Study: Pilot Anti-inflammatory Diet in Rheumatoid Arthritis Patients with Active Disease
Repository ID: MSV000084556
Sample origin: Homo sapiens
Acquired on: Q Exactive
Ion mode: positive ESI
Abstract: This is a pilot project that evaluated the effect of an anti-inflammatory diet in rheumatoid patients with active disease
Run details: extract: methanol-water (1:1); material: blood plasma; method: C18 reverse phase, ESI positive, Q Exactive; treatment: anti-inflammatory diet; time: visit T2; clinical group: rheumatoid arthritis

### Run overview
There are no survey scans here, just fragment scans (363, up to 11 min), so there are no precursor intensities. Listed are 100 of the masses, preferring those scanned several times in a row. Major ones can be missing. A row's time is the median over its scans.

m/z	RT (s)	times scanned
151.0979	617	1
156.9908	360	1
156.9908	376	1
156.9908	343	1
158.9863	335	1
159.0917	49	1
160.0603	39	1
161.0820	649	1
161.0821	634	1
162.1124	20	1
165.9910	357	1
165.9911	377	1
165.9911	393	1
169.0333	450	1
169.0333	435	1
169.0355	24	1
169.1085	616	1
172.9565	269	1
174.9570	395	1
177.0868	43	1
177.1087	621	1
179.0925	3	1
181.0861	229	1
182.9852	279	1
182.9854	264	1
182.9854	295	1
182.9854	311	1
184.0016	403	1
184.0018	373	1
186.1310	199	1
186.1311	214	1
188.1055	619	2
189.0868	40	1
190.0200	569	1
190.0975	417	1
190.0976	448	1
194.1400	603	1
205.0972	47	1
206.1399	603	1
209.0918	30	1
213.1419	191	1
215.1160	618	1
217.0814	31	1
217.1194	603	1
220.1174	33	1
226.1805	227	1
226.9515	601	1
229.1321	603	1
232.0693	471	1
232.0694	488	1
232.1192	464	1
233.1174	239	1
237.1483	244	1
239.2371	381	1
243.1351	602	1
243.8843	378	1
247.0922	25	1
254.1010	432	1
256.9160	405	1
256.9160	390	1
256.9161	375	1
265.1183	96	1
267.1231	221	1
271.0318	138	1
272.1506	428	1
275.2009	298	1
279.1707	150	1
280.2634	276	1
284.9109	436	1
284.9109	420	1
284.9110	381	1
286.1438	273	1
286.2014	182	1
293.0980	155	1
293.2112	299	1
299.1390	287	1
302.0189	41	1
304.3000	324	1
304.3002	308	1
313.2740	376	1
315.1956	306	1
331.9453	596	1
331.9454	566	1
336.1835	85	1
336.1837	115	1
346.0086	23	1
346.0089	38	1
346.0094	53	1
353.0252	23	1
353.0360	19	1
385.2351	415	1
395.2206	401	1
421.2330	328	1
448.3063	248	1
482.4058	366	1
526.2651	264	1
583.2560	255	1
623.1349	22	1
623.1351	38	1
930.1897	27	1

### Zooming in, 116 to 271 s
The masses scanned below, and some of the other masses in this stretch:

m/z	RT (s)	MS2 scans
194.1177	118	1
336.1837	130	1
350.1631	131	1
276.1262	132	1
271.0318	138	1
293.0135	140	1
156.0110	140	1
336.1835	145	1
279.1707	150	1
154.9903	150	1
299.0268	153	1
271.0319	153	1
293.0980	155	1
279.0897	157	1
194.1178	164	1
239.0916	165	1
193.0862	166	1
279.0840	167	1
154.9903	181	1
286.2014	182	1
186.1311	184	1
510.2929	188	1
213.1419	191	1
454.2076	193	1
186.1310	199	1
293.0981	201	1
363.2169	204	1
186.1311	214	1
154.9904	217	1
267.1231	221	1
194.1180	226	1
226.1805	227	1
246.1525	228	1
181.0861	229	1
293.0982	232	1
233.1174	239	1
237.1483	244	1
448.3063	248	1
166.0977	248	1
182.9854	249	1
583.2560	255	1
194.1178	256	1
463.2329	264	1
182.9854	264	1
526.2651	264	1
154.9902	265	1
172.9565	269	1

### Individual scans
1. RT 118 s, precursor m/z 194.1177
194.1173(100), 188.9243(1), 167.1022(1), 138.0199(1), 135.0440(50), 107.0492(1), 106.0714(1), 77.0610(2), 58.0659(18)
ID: Tentatively (4-carboxyphenyl)methyl-trimethylazanium, C[N+](C)(C)Cc1ccc(C(=O)O)cc1 (C11H16NO2, [M]+).
Fragment ions:
  m/z 194.1173 precursor
  m/z 135.0440 C8H7O2+
  m/z 58.0659 C3H8N+
Ranked candidates for C11H16NO2 [M]+:
  (4-carboxyphenyl)methyl-trimethylazanium, C[N+](C)(C)Cc1ccc(C(=O)O)cc1: 0.57
  (3-carboxyphenyl)methyl-trimethylazanium, C[N+](C)(C)Cc1cccc(C(=O)O)c1: 0.06
  other: 0.37

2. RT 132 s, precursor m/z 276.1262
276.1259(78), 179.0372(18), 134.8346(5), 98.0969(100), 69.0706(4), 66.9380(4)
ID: C15H19ClN3+; most likely C15H18ClN3 as [M+H]+. No structure assigned.
Fragment ions:
  m/z 276.1259 precursor
  m/z 179.0372 C9H8ClN2+
  m/z 98.0969 C6H12N+
  m/z 69.0706 C5H9+
Ranked candidates for C15H18ClN3 [M+H]+:
  N-(azepan-4-yl)-7-chloroquinolin-4-amine, Clc1ccc2c(NC3CCCNCC3)ccnc2c1: 0.14
  7-chloro-N-(4-methylpiperidin-4-yl)quinolin-4-amine, CC1(Nc2ccnc3cc(Cl)ccc23)CCNCC1: 0.04
  other: 0.82

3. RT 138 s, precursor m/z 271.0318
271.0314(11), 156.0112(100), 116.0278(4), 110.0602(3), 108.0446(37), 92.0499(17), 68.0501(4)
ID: C9H10N4O2S2, seen as [M+H]+. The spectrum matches sulfamethizole, S(=O)(=O)(Nc1nnc(C)s1)c1ccc(N)cc1 (MSI level 2). Regioisomers cannot be ruled out by MS2.
Fragment ions:
  m/z 271.0314 precursor
  m/z 156.0112 C6H6NO2S+ from *S(=O)(=O)c1ccc(N)cc1
  m/z 116.0278 C3H6N3S+
  m/z 110.0602 C6H8NO+
  m/z 108.0446 C6H6NO+
  m/z 92.0499 C6H6N+ from *c1ccc(N)cc1
  m/z 68.0501 C4H6N+

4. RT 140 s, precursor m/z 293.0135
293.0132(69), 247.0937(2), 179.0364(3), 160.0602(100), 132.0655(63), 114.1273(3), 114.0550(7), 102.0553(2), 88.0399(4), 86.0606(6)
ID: Comes out with scan 3, and the two masses fit one molecule, C9H10N4O2S2, as [M+H]+ there and [M+Na]+ here. Likely sulfamethizole, Cc1nnc(NS(=O)(=O)c2ccc(N)cc2)s1 (C9H10N4O2S2, [M+Na]+). This ion alone may not settle the call.
Fragment ions:
  m/z 293.0132 precursor
  m/z 160.0602 C7H9N2NaO+•
  m/z 114.0550 C5H8NO2+
  m/z 88.0399 C3H6NO2+
  m/z 86.0606 C4H8NO+

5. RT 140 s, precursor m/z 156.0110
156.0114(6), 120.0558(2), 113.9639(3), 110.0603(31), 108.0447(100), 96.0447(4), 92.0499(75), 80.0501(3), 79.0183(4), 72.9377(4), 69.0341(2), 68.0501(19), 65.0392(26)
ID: Likely Sulfanilic acid, Nc1ccc(S(=O)(=O)O)cc1 (C6H7NO3S, [M+H-H2O]+).
Fragment ions:
  m/z 156.0114 precursor
  m/z 108.0447 C6H6NO+
  m/z 92.0499 C6H6N+ from *c1ccc(N)cc1
  m/z 68.0501 C4H6N+
  m/z 65.0392 C5H5+
Ranked candidates for C6H7NO3S [M+H-H2O]+:
  Sulfanilic acid, Nc1ccc(S(=O)(=O)O)cc1: 0.86
  other: 0.14

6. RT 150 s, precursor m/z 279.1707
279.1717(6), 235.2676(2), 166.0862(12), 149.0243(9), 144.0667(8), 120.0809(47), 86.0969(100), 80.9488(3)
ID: Tentatively H-Leu-Phe-OH, CC(C)CC(N)C(=O)NC(Cc1ccccc1)C(=O)O or a related isomer (C15H22N2O3, [M+H]+).
Fragment ions:
  m/z 279.1717 precursor
  m/z 166.0862 C9H12NO2+
  m/z 149.0243 C8H5O3+
  m/z 120.0809 C8H10N+
  m/z 86.0969 C5H12N+

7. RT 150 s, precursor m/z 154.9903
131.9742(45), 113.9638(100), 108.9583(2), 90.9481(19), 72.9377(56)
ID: Likely inorganic or metal-containing ion.

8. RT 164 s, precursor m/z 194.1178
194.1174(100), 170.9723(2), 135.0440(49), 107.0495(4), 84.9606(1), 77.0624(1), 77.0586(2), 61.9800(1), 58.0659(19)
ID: Tentatively (4-carboxyphenyl)methyl-trimethylazanium, C[N+](C)(C)Cc1ccc(C(=O)O)cc1 (C11H16NO2, [M]+).
Fragment ions:
  m/z 194.1174 precursor
  m/z 135.0440 C8H7O2+
  m/z 107.0495 C7H7O+
  m/z 58.0659 C3H8N+
Ranked candidates for C11H16NO2 [M]+:
  (4-carboxyphenyl)methyl-trimethylazanium, C[N+](C)(C)Cc1ccc(C(=O)O)cc1: 0.58
  (3-carboxyphenyl)methyl-trimethylazanium, C[N+](C)(C)Cc1cccc(C(=O)O)c1: 0.06
  other: 0.36

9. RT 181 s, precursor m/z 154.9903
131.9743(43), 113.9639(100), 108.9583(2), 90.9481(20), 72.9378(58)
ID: Likely inorganic or metal-containing ion.

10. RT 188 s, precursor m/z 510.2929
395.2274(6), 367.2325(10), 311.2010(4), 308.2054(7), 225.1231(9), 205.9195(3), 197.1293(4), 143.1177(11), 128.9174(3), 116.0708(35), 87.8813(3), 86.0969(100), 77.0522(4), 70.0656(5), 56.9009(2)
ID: C24H40N5O7+; most likely C24H39N5O7 as [M+H]+. No structure assigned.
Fragment ions:
  m/z 225.1231 C11H17N2O3+
  m/z 197.1293 C10H17N2O2+
  m/z 143.1177 C7H15N2O+
  m/z 116.0708 C5H10NO2+
  m/z 86.0969 C5H12N+
  m/z 70.0656 C4H8N+

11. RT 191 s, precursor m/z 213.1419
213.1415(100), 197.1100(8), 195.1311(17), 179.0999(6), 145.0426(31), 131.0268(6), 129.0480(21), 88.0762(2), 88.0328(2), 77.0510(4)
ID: Mass differences fit H2O to 195.1311. Formula: undetermined. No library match.

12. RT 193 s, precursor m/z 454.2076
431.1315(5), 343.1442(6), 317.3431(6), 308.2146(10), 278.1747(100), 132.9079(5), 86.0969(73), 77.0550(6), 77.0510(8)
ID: Best ion formula, uncertain: C22H32NO9+.
Fragment ions:
  m/z 278.1747 C16H24NO3+
  m/z 86.0969 C5H12N+

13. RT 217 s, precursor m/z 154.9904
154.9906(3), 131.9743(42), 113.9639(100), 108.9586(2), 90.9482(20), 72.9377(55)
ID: Likely inorganic or metal-containing ion.

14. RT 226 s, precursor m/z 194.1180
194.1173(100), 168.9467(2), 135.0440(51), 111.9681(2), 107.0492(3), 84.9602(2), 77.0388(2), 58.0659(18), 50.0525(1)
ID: Tentatively (4-carboxyphenyl)methyl-trimethylazanium, C[N+](C)(C)Cc1ccc(C(=O)O)cc1 (C11H16NO2, [M]+).
Fragment ions:
  m/z 194.1173 precursor
  m/z 135.0440 C8H7O2+
  m/z 107.0492 C7H7O+
  m/z 77.0388 C6H5+
  m/z 58.0659 C3H8N+
Ranked candidates for C11H16NO2 [M]+:
  (4-carboxyphenyl)methyl-trimethylazanium, C[N+](C)(C)Cc1ccc(C(=O)O)cc1: 0.58
  (3-carboxyphenyl)methyl-trimethylazanium, C[N+](C)(C)Cc1cccc(C(=O)O)c1: 0.06
  other: 0.36

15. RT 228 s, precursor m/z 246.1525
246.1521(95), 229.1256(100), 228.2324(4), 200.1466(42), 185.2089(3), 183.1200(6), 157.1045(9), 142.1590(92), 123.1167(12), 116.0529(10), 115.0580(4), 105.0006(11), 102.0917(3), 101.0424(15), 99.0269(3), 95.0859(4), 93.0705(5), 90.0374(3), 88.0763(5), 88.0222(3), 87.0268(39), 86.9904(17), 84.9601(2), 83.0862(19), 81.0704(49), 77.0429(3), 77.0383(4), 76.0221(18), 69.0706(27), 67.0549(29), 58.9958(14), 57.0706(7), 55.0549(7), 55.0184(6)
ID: Likely 2-octyl-1,3-thiazolidine-4-carboxylic acid, CCCCCCCCC1NC(C(=O)O)CS1 (C12H23NO2S, [M+H]+).
Fragment ions:
  m/z 246.1521 precursor
  m/z 229.1256 C12H21O2S+
  m/z 200.1466 C11H22NS+
  m/z 183.1200 C11H19S+
  m/z 157.1045 C9H17S+
  m/z 142.1590 C9H20N+
  m/z 123.1167 C9H15+
  m/z 116.0529 C5H10NS+
  m/z 105.0006 C3H5O2S+
  m/z 101.0424 C5H9S+
  m/z 95.0859 C7H11+
  m/z 93.0705 C7H9+
  m/z 88.0763 C4H10NO+
  m/z 87.0268 C4H7S+
  m/z 86.9904 C3H3OS+
  m/z 83.0862 C6H11+
  m/z 81.0704 C6H9+
  m/z 77.0383 C6H5+
  m/z 76.0221 C2H6NS+
  m/z 69.0706 C5H9+
  m/z 67.0549 C5H7+
  m/z 58.9958 C2H3S+
  m/z 57.0706 C4H9+ from *CCCC
  m/z 55.0549 C4H7+
  m/z 55.0184 C3H3O+
Ranked candidates for C12H23NO2S [M+H]+:
  2-octyl-1,3-thiazolidine-4-carboxylic acid, CCCCCCCCC1NC(C(=O)O)CS1: 0.70
  other: 0.30

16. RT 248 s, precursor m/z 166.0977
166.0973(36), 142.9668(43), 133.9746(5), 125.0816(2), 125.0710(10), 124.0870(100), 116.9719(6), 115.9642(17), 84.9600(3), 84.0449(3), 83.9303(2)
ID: C8H12N3O+; most likely C8H11N3O as [M+H]+. No structure assigned.
Fragment ions:
  m/z 166.0973 precursor
  m/z 125.0710 C6H9N2O+
  m/z 124.0870 C6H10N3+
Ranked candidates for C8H11N3O [M+H]+:
  N-(2,5-dimethylpyrimidin-4-yl)acetamide, CC(=O)Nc1nc(C)ncc1C (in silico): 0.08
  N-(4,6-dimethylpyrimidin-2-yl)acetamide, CC(=O)Nc1nc(C)cc(C)n1: 0.04
  other: 0.88

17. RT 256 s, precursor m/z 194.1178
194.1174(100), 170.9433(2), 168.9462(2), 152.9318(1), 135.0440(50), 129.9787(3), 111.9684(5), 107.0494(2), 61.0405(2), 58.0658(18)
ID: Tentatively (4-carboxyphenyl)methyl-trimethylazanium, C[N+](C)(C)Cc1ccc(C(=O)O)cc1 (C11H16NO2, [M]+).
Fragment ions:
  m/z 194.1174 precursor
  m/z 135.0440 C8H7O2+
  m/z 107.0494 C7H7O+
  m/z 58.0658 C3H8N+
Ranked candidates for C11H16NO2 [M]+:
  (4-carboxyphenyl)methyl-trimethylazanium, C[N+](C)(C)Cc1ccc(C(=O)O)cc1: 0.58
  (3-carboxyphenyl)methyl-trimethylazanium, C[N+](C)(C)Cc1cccc(C(=O)O)c1: 0.06
  other: 0.36

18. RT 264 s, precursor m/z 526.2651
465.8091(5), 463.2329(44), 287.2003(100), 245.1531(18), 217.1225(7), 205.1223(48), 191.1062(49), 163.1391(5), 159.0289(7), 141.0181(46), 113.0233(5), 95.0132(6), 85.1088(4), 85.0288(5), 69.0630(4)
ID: C26H40NO10+; most likely C26H36O10 as [M+NH4]+. No structure assigned.
Fragment ions:
  m/z 463.2329 C25H35O8+
  m/z 287.2003 C19H27O2+
  m/z 245.1531 C16H21O2+
  m/z 217.1225 C14H17O2+
  m/z 205.1223 C13H17O2+
  m/z 191.1062 C12H15O2+
  m/z 159.0289 C6H7O5+
  m/z 141.0181 C6H5O4+
  m/z 113.0233 C5H5O3+
  m/z 95.0132 C5H3O2+
  m/z 85.0288 C4H5O2+

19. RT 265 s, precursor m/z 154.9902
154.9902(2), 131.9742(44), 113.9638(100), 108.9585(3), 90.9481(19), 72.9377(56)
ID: Likely inorganic or metal-containing ion.

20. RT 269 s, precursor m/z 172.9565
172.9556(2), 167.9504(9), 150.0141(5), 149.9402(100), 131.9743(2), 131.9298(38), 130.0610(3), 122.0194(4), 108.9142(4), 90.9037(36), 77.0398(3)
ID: Likely inorganic or metal-containing ion.

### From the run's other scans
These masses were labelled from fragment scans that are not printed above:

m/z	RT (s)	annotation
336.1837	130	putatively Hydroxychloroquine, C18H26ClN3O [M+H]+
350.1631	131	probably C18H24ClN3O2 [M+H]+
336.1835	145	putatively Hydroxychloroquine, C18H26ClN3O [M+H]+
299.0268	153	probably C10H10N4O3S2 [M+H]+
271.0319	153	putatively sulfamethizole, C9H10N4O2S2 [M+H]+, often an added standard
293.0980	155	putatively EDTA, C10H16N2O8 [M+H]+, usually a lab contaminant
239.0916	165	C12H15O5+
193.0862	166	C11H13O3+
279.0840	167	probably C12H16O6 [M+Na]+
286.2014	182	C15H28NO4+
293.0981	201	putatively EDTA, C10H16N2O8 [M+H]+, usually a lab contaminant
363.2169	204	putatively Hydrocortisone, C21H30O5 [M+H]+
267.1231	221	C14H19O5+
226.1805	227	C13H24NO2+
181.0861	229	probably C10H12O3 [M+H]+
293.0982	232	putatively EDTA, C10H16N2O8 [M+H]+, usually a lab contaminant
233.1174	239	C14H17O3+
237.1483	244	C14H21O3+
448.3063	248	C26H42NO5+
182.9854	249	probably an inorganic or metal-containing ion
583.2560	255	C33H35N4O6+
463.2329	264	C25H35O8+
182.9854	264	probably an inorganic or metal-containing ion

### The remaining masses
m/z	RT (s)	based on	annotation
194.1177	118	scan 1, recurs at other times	tentatively (4-carboxyphenyl)methyl-trimethylazanium, C11H16NO2 [M]+, usually a lab contaminant (perhaps background, or a peak's tail)
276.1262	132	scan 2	probably C15H18ClN3 [M+H]+
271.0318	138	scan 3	putatively sulfamethizole, C9H10N4O2S2 [M+H]+, often an added standard
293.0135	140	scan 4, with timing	probably [M+Na]+ of the molecule that gives 271.0318 (putatively sulfamethizole), often an added standard
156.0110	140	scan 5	likely Sulfanilic acid, C6H7NO3S [M+H-H2O]+, usually a lab contaminant
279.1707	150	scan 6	tentatively H-Leu-Phe-OH or an isomer, C15H22N2O3 [M+H]+
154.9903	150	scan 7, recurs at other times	probably an inorganic or metal-containing ion (perhaps background, or a peak's tail)
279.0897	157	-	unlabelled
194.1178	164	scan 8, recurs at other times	tentatively (4-carboxyphenyl)methyl-trimethylazanium, C11H16NO2 [M]+, usually a lab contaminant (perhaps background, or a peak's tail)
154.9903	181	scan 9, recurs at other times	probably an inorganic or metal-containing ion (perhaps background, or a peak's tail)
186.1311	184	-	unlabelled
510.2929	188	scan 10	probably C24H39N5O7 [M+H]+
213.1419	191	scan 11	unlabelled
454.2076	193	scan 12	tentatively C22H32NO9+
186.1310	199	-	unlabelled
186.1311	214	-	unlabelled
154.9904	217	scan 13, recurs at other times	probably an inorganic or metal-containing ion (perhaps background, or a peak's tail)
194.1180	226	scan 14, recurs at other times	tentatively (4-carboxyphenyl)methyl-trimethylazanium, C11H16NO2 [M]+, usually a lab contaminant (perhaps background, or a peak's tail)
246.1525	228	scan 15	likely 2-octyl-1,3-thiazolidine-4-carboxylic acid, C12H23NO2S [M+H]+
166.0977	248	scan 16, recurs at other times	probably C8H11N3O [M+H]+ (perhaps background, or a peak's tail)
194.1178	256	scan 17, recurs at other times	tentatively (4-carboxyphenyl)methyl-trimethylazanium, C11H16NO2 [M]+, usually a lab contaminant (perhaps background, or a peak's tail)
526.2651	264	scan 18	probably C26H36O10 [M+NH4]+
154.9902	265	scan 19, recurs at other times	probably an inorganic or metal-containing ion (perhaps background, or a peak's tail)
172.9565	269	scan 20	probably an inorganic or metal-containing ion

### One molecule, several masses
- At 138 s, 2 masses probably come from one molecule, putatively sulfamethizole (C9H10N4O2S2), often an added standard: 271.0318 [M+H]+ and 293.0135 [M+Na]+.